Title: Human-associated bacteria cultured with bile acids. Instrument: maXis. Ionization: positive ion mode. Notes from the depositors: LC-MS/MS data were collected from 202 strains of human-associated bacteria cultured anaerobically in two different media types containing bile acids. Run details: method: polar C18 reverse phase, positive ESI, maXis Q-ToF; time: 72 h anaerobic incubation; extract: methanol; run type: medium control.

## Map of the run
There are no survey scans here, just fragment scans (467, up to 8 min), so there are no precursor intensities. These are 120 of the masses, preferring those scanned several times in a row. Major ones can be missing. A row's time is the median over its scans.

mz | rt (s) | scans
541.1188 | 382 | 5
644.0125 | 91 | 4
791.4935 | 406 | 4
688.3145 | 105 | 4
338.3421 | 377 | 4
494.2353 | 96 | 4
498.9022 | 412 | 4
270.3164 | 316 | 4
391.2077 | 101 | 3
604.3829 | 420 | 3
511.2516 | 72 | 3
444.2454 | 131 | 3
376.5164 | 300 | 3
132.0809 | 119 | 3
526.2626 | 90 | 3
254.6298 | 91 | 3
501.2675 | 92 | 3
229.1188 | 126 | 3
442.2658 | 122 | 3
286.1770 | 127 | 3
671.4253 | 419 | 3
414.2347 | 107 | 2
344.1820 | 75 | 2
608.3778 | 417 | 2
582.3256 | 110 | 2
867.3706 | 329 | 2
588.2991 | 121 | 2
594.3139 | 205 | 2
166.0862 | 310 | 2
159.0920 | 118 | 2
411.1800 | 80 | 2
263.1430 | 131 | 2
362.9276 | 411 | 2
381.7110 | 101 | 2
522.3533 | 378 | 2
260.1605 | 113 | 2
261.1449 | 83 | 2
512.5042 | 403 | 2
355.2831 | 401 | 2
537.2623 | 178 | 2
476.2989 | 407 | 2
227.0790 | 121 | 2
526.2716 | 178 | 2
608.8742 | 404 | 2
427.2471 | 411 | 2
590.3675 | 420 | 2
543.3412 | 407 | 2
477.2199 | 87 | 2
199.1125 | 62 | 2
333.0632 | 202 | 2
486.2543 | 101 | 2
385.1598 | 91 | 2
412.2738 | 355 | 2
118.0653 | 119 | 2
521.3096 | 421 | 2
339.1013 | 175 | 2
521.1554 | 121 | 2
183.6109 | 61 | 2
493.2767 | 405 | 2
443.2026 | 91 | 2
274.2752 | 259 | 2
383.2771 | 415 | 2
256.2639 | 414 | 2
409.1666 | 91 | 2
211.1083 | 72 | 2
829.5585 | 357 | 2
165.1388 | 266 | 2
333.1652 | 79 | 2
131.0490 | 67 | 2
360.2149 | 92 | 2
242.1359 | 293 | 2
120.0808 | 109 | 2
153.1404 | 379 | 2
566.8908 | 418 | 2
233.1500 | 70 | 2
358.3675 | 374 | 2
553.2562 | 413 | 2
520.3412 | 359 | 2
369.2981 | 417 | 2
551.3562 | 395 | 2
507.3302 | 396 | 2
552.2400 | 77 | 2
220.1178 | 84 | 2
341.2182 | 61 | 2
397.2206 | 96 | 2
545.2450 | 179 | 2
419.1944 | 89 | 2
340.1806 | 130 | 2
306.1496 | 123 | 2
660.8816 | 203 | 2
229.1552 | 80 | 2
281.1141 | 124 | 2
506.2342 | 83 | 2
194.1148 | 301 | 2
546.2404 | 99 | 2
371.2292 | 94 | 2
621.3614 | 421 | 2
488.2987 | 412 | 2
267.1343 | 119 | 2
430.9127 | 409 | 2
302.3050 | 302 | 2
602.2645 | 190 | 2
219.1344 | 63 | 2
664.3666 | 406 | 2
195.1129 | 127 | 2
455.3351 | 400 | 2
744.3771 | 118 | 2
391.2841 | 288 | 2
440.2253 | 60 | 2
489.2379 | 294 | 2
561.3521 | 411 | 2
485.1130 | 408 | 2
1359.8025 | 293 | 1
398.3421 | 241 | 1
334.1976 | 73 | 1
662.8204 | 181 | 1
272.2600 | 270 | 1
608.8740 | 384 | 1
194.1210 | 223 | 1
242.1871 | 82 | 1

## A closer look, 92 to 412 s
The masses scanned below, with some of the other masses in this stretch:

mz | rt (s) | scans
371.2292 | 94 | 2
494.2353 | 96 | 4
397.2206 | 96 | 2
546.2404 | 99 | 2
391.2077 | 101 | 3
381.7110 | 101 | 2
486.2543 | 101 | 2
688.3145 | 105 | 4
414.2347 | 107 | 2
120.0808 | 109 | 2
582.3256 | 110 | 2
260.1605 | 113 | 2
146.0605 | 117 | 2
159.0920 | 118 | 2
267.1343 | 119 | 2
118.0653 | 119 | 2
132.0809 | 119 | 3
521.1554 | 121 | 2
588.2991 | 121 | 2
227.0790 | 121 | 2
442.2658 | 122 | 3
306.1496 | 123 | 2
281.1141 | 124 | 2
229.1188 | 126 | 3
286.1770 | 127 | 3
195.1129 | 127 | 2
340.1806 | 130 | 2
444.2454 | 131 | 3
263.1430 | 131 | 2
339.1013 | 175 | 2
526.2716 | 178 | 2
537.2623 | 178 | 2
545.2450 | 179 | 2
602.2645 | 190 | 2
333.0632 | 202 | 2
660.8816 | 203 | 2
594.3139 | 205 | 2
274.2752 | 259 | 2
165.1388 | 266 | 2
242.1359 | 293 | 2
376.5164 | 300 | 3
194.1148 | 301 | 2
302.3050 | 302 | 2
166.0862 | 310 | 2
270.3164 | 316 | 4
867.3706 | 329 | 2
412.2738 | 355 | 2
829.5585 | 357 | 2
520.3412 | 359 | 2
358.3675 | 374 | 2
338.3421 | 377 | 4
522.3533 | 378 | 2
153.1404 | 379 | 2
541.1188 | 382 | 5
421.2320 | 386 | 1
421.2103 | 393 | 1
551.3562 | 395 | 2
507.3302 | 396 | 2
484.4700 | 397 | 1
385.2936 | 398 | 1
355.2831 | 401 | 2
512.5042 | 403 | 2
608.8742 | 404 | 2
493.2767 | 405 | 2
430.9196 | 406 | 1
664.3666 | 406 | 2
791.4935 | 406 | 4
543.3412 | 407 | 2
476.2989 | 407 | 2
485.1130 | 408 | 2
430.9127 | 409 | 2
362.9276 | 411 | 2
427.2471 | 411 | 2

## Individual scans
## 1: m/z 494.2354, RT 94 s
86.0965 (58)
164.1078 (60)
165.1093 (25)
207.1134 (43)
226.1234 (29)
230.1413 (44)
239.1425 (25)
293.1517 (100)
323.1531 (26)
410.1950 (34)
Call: Best ion formula, uncertain: C20H36N3O11+. This scan alone may not settle the call.
Peak formulas, by exact mass:
86.0965 C5H12N+
164.1078 C10H14NO+
207.1134 C11H15N2O2+
226.1234 C15H16NO+
230.1413 C14H18N2O+•
239.1425 C17H19O+

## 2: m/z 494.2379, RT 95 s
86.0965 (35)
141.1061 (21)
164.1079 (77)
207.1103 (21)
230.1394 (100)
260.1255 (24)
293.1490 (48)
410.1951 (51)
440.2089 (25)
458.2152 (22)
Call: Best ion formula, uncertain: C20H36N3O11+. This scan alone may not settle the call.
Peak formulas, by exact mass:
86.0965 C5H12N+
164.1079 C10H14NO+
230.1394 C11H20NO4+
458.2152 C20H32N3O9+ (loss of 2 H2O)

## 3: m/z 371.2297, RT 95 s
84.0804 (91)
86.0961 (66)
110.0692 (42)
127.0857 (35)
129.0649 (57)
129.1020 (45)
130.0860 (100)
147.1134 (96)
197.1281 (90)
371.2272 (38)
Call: Ion formula C17H31N4O5+; adduct and structure open. This scan alone may not settle the call.
Peak formulas, by exact mass:
84.0804 C5H10N+
86.0961 C5H12N+
127.0857 C6H11N2O+
129.0649 C5H9N2O2+
129.1020 C6H13N2O+
130.0860 C6H12NO2+
147.1134 C6H15N2O2+
197.1281 C10H17N2O2+ (loss of C7H14N2O3)
371.2272 C17H31N4O5+ (precursor)

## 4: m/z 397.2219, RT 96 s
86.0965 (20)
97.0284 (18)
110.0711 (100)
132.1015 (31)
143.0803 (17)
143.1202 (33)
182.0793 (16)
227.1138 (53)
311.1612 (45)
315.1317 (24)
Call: Best ion formula, uncertain: C17H29N6O5+. This scan alone may not settle the call.
Peak formulas, by exact mass:
86.0965 C5H12N+
97.0284 C5H5O2+
110.0711 C5H8N3+
132.1015 C6H14NO2+
182.0793 C7H10N4O2+•
227.1138 C9H15N4O3+ (loss of C8H14N2O2)
315.1317 C15H17N5O3+•

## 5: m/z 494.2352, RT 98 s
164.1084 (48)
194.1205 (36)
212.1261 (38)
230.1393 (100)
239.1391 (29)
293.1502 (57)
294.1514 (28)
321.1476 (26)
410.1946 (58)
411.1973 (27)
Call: Best ion formula, uncertain: C20H36N3O11+. This scan alone may not settle the call.

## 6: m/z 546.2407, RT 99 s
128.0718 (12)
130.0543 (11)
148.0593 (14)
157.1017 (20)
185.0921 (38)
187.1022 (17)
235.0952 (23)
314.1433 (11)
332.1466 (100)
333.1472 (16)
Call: Best ion formula, uncertain: C22H36N5O11+.
Peak formulas, by exact mass:
157.1017 C12H13+
185.0921 C8H13N2O3+

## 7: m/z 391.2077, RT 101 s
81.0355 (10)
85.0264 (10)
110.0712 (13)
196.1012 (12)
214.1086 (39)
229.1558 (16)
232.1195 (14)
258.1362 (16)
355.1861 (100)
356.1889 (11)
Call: C17H31N2O8+; most likely C17H30N2O8 as [M+H]+. No structure assigned. This scan alone may not settle the call.
Peak formulas, by exact mass:
214.1086 C10H16NO4+ (loss of C7H15NO4)
229.1558 C11H21N2O3+ (loss of C6H10O5)
258.1362 C15H18N2O2+•
355.1861 C17H27N2O6+ (loss of 2 H2O)

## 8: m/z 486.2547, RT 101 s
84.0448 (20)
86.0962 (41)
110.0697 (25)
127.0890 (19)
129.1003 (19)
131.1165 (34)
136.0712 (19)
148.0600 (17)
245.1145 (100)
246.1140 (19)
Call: Best ion formula, uncertain: C21H36N5O8+. This scan alone may not settle the call.
Peak formulas, by exact mass:
84.0448 C4H6NO+
86.0962 C5H12N+
136.0712 C3H10N3O3+
148.0600 C5H10NO4+
245.1145 C10H17N2O5+
246.1140 C14H16NO3+

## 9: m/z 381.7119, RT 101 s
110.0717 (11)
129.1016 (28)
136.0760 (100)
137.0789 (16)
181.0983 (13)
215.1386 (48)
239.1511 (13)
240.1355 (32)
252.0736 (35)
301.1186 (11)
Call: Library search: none. No formula scored well. Low-mass fragments fit 136.0760 C8H10NO+.

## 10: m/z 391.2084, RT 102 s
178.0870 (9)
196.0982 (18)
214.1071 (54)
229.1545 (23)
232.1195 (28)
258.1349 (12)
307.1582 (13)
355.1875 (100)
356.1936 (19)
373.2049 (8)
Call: C17H31N2O8+; most likely C17H30N2O8 as [M+H]+. No structure assigned. This scan alone may not settle the call.
Peak formulas, by exact mass:
178.0870 C10H12NO2+
214.1071 C10H16NO4+ (loss of C7H15NO4)
229.1545 C11H21N2O3+ (loss of C6H10O5)
258.1349 C12H20NO5+ (loss of C5H11NO3)
355.1875 C17H27N2O6+ (loss of 2 H2O)

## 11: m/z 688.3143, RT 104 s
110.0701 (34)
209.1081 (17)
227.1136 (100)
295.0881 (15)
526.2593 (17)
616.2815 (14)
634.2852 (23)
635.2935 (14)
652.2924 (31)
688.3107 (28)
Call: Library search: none. No formula scored well. Precursor loses 2 H2O to 652.2924, 3 H2O to 634.2852, C6H10O5 to 526.2593.

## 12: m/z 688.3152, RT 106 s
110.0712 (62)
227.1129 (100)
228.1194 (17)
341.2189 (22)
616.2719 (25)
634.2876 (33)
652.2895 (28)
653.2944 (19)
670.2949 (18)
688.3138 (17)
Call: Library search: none. No formula scored well. Low-mass fragments fit 110.0712 C5H8N3+.

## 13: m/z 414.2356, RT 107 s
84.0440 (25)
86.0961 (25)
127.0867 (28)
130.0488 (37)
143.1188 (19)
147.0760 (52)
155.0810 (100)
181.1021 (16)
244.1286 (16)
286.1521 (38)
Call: Best ion formula, uncertain: C18H32N5O6+. This scan alone may not settle the call.
Structure candidates for C18H31N5O6 [M+H]+, most likely first:
CC(C)CC(NC(=O)CNC(=O)C1CCCN1)C(=O)NC(CCC(N)=O)C(=O)O (23%)
other (77%)
Peak formulas, by exact mass:
84.0440 C4H6NO+
86.0961 C5H12N+
127.0867 C6H11N2O+
143.1188 C7H15N2O+
147.0760 C5H11N2O3+
155.0810 C7H11N2O2+
181.1021 C14H13+
244.1286 C10H18N3O4+ (loss of C8H14N2O2)
286.1521 C11H20N5O4+ (loss of C7H12O2)

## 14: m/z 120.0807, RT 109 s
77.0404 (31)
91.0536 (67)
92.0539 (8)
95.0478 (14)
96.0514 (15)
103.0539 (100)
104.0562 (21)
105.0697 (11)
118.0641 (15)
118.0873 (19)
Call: Ion formula C8H10N+; adduct and structure open. This scan alone may not settle the call.
Peak formulas, by exact mass:
91.0536 C7H7+ (loss of CH3N)
103.0539 C8H7+ (loss of NH3)

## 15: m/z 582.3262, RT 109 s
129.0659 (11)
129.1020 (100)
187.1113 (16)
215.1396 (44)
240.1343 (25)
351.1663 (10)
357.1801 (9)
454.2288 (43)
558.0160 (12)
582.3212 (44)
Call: C26H44N7O8+; most likely C26H43N7O8 as [M+H]+. No structure assigned.
Structure candidates for C26H43N7O8 [M+H]+, most likely first:
CC(C)C(NC(=O)C1CCCN1C(=O)C(CCCCN)NC(=O)C(CCC(N)=O)NC(=O)C1CCC(=O)N1)C(=O)O (in silico) (14%)
other (86%)
Peak formulas, by exact mass:
129.0659 C5H9N2O2+
129.1020 C6H13N2O+
187.1113 C13H15O+
215.1396 C10H19N2O3+
240.1343 C11H18N3O3+
351.1663 C16H23N4O5+
357.1801 C20H25N2O4+
454.2288 C20H32N5O7+ (loss of C6H12N2O)
582.3212 C26H44N7O8+ (precursor)

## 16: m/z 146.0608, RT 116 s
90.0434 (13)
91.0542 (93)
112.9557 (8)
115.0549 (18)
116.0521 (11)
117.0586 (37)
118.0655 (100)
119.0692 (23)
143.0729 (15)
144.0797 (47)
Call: Ion formula C9H8NO+; adduct and structure open. Likely class: Indoles and derivatives. This scan alone may not settle the call.
Peak formulas, by exact mass:
91.0542 C7H7+ (loss of C2HNO)
118.0655 C8H8N+ (loss of CO)

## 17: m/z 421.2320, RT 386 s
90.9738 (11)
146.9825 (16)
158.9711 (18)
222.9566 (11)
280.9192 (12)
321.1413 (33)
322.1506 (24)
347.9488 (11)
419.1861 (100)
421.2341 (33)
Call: Best ion formula, uncertain: C18H39NaO7P+.

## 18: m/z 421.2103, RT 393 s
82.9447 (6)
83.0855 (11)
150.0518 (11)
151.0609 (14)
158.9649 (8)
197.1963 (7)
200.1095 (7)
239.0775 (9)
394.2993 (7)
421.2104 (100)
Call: Best ion formula, uncertain: C23H30N2NaO4+.

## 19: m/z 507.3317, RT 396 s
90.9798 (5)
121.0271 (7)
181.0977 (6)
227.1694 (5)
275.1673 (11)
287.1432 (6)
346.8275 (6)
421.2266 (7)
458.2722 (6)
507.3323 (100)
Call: Best ion formula, uncertain: C29H47O7+. This scan alone may not settle the call.

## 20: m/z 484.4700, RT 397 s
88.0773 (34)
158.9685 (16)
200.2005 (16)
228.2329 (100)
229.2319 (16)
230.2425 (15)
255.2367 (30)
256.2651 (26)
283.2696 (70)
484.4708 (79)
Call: Ion formula C30H62NO3+; adduct and structure open. This scan alone may not settle the call.

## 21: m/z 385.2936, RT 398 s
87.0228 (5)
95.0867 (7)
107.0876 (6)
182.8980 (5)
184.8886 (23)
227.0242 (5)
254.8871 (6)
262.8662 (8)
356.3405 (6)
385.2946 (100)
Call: Reads as siloxane background ion. This scan alone may not settle the call.

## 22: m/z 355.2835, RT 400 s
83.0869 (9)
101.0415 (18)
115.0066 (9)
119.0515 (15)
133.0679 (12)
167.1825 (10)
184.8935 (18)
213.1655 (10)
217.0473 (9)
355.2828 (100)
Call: Best ion formula, uncertain: C21H39O4+. This scan alone may not settle the call.

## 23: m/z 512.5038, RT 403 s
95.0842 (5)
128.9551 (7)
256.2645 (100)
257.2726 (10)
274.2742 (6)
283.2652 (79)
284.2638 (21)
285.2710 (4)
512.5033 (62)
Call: Ion formula C32H66NO3+; adduct and structure open. This scan alone may not settle the call.

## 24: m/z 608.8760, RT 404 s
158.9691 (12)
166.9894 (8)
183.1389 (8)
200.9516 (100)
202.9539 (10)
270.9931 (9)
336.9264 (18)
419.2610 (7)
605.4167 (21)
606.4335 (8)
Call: Reads as inorganic or metal-containing ion. This scan alone may not settle the call.

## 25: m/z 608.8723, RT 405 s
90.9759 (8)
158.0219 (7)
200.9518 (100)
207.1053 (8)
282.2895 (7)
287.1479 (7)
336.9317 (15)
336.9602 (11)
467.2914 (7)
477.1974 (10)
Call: Reads as inorganic or metal-containing ion. This scan alone may not settle the call.

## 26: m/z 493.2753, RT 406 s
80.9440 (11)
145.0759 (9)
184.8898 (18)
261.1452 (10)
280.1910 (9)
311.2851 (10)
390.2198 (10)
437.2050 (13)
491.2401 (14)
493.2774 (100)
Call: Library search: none. No formula scored well. Low-mass fragments fit 145.0759 C9H9N2+.

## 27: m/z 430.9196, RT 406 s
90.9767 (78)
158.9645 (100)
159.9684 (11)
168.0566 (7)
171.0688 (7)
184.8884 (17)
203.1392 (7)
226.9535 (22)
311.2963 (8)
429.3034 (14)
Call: Reads as inorganic or metal-containing ion.

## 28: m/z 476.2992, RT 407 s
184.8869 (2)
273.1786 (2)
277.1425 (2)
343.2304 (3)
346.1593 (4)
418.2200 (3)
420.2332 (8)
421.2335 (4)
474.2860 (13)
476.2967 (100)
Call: Best ion formula, uncertain: C25H43NNaO6+. This scan alone may not settle the call.

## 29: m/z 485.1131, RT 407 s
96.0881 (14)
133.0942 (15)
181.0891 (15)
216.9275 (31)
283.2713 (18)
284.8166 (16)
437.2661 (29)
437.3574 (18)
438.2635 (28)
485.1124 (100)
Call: Best ion formula, uncertain: C23H21F3N2NaO3S+. Another ion of the same compound would help confirm this.

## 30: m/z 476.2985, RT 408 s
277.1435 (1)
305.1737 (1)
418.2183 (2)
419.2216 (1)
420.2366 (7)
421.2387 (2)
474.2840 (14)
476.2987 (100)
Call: Best ion formula, uncertain: C25H43NNaO6+. This scan alone may not settle the call.

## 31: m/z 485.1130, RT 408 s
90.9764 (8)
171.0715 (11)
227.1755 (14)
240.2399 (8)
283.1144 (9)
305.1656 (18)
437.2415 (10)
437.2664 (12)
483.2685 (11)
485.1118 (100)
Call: Ion formula C23H21F3N2NaO3S+; adduct and structure open. Another ion of the same compound would help confirm this.

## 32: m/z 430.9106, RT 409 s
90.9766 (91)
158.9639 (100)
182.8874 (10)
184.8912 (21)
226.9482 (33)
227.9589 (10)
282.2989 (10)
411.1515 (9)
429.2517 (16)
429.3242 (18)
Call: Reads as salt cluster ion.

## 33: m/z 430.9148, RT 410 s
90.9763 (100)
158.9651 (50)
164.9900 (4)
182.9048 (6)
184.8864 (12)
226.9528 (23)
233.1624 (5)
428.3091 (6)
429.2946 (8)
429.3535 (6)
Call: Reads as salt cluster ion.

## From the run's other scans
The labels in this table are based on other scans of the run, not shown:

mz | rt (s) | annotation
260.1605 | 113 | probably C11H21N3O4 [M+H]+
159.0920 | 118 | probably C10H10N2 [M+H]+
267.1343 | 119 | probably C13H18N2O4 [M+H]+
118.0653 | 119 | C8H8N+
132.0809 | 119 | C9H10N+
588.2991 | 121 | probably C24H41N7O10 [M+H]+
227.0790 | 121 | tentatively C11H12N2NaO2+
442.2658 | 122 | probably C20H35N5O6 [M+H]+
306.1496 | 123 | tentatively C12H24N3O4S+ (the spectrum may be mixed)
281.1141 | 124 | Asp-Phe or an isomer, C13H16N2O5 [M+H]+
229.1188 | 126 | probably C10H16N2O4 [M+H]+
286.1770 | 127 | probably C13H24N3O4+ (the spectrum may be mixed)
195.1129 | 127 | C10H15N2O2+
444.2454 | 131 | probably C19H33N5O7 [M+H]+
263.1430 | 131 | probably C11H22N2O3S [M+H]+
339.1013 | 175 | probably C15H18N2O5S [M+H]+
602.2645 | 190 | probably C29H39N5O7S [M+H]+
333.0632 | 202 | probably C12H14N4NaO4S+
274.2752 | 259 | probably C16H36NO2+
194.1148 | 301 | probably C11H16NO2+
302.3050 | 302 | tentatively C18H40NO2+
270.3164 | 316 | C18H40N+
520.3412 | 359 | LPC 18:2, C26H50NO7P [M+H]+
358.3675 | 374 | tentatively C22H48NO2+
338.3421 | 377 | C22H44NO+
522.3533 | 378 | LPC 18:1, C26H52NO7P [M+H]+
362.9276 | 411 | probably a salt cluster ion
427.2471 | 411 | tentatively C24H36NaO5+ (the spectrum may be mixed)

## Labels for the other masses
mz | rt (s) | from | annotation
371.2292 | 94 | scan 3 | probably C17H31N4O5+
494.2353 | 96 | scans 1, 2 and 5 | tentatively C20H36N3O11+
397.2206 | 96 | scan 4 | tentatively C17H29N6O5+
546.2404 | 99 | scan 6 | tentatively C22H36N5O11+
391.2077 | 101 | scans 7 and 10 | probably C17H30N2O8 [M+H]+
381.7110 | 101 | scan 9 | unknown
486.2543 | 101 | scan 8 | tentatively C21H36N5O8+
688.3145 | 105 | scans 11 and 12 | unknown
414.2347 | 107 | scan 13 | tentatively C18H32N5O6+
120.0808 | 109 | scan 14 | probably C8H10N+
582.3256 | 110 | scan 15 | probably C26H43N7O8 [M+H]+
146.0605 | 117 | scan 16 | probably C9H8NO+
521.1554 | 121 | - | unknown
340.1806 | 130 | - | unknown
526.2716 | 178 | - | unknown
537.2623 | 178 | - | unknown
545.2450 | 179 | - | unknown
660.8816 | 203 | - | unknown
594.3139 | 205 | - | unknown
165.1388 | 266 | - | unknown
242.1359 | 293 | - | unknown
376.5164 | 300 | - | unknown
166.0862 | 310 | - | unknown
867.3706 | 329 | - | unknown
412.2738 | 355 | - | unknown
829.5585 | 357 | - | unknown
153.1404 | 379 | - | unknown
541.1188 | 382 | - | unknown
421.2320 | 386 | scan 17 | tentatively C18H39NaO7P+
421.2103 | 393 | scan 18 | tentatively C23H30N2NaO4+
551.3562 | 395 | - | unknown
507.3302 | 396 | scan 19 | tentatively C29H47O7+
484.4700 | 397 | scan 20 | probably C30H62NO3+
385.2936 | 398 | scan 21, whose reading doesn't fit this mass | unknown
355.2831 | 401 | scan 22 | tentatively C21H39O4+
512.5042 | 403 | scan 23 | probably C32H66NO3+
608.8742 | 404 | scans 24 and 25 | probably an inorganic or metal-containing ion
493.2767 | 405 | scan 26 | unknown
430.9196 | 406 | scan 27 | probably an inorganic or metal-containing ion
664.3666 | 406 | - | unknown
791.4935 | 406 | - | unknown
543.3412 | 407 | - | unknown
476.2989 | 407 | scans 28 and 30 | tentatively C25H43NNaO6+
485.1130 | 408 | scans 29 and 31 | tentatively C23H21F3N2NaO3S+
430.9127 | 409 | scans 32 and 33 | probably a salt cluster ion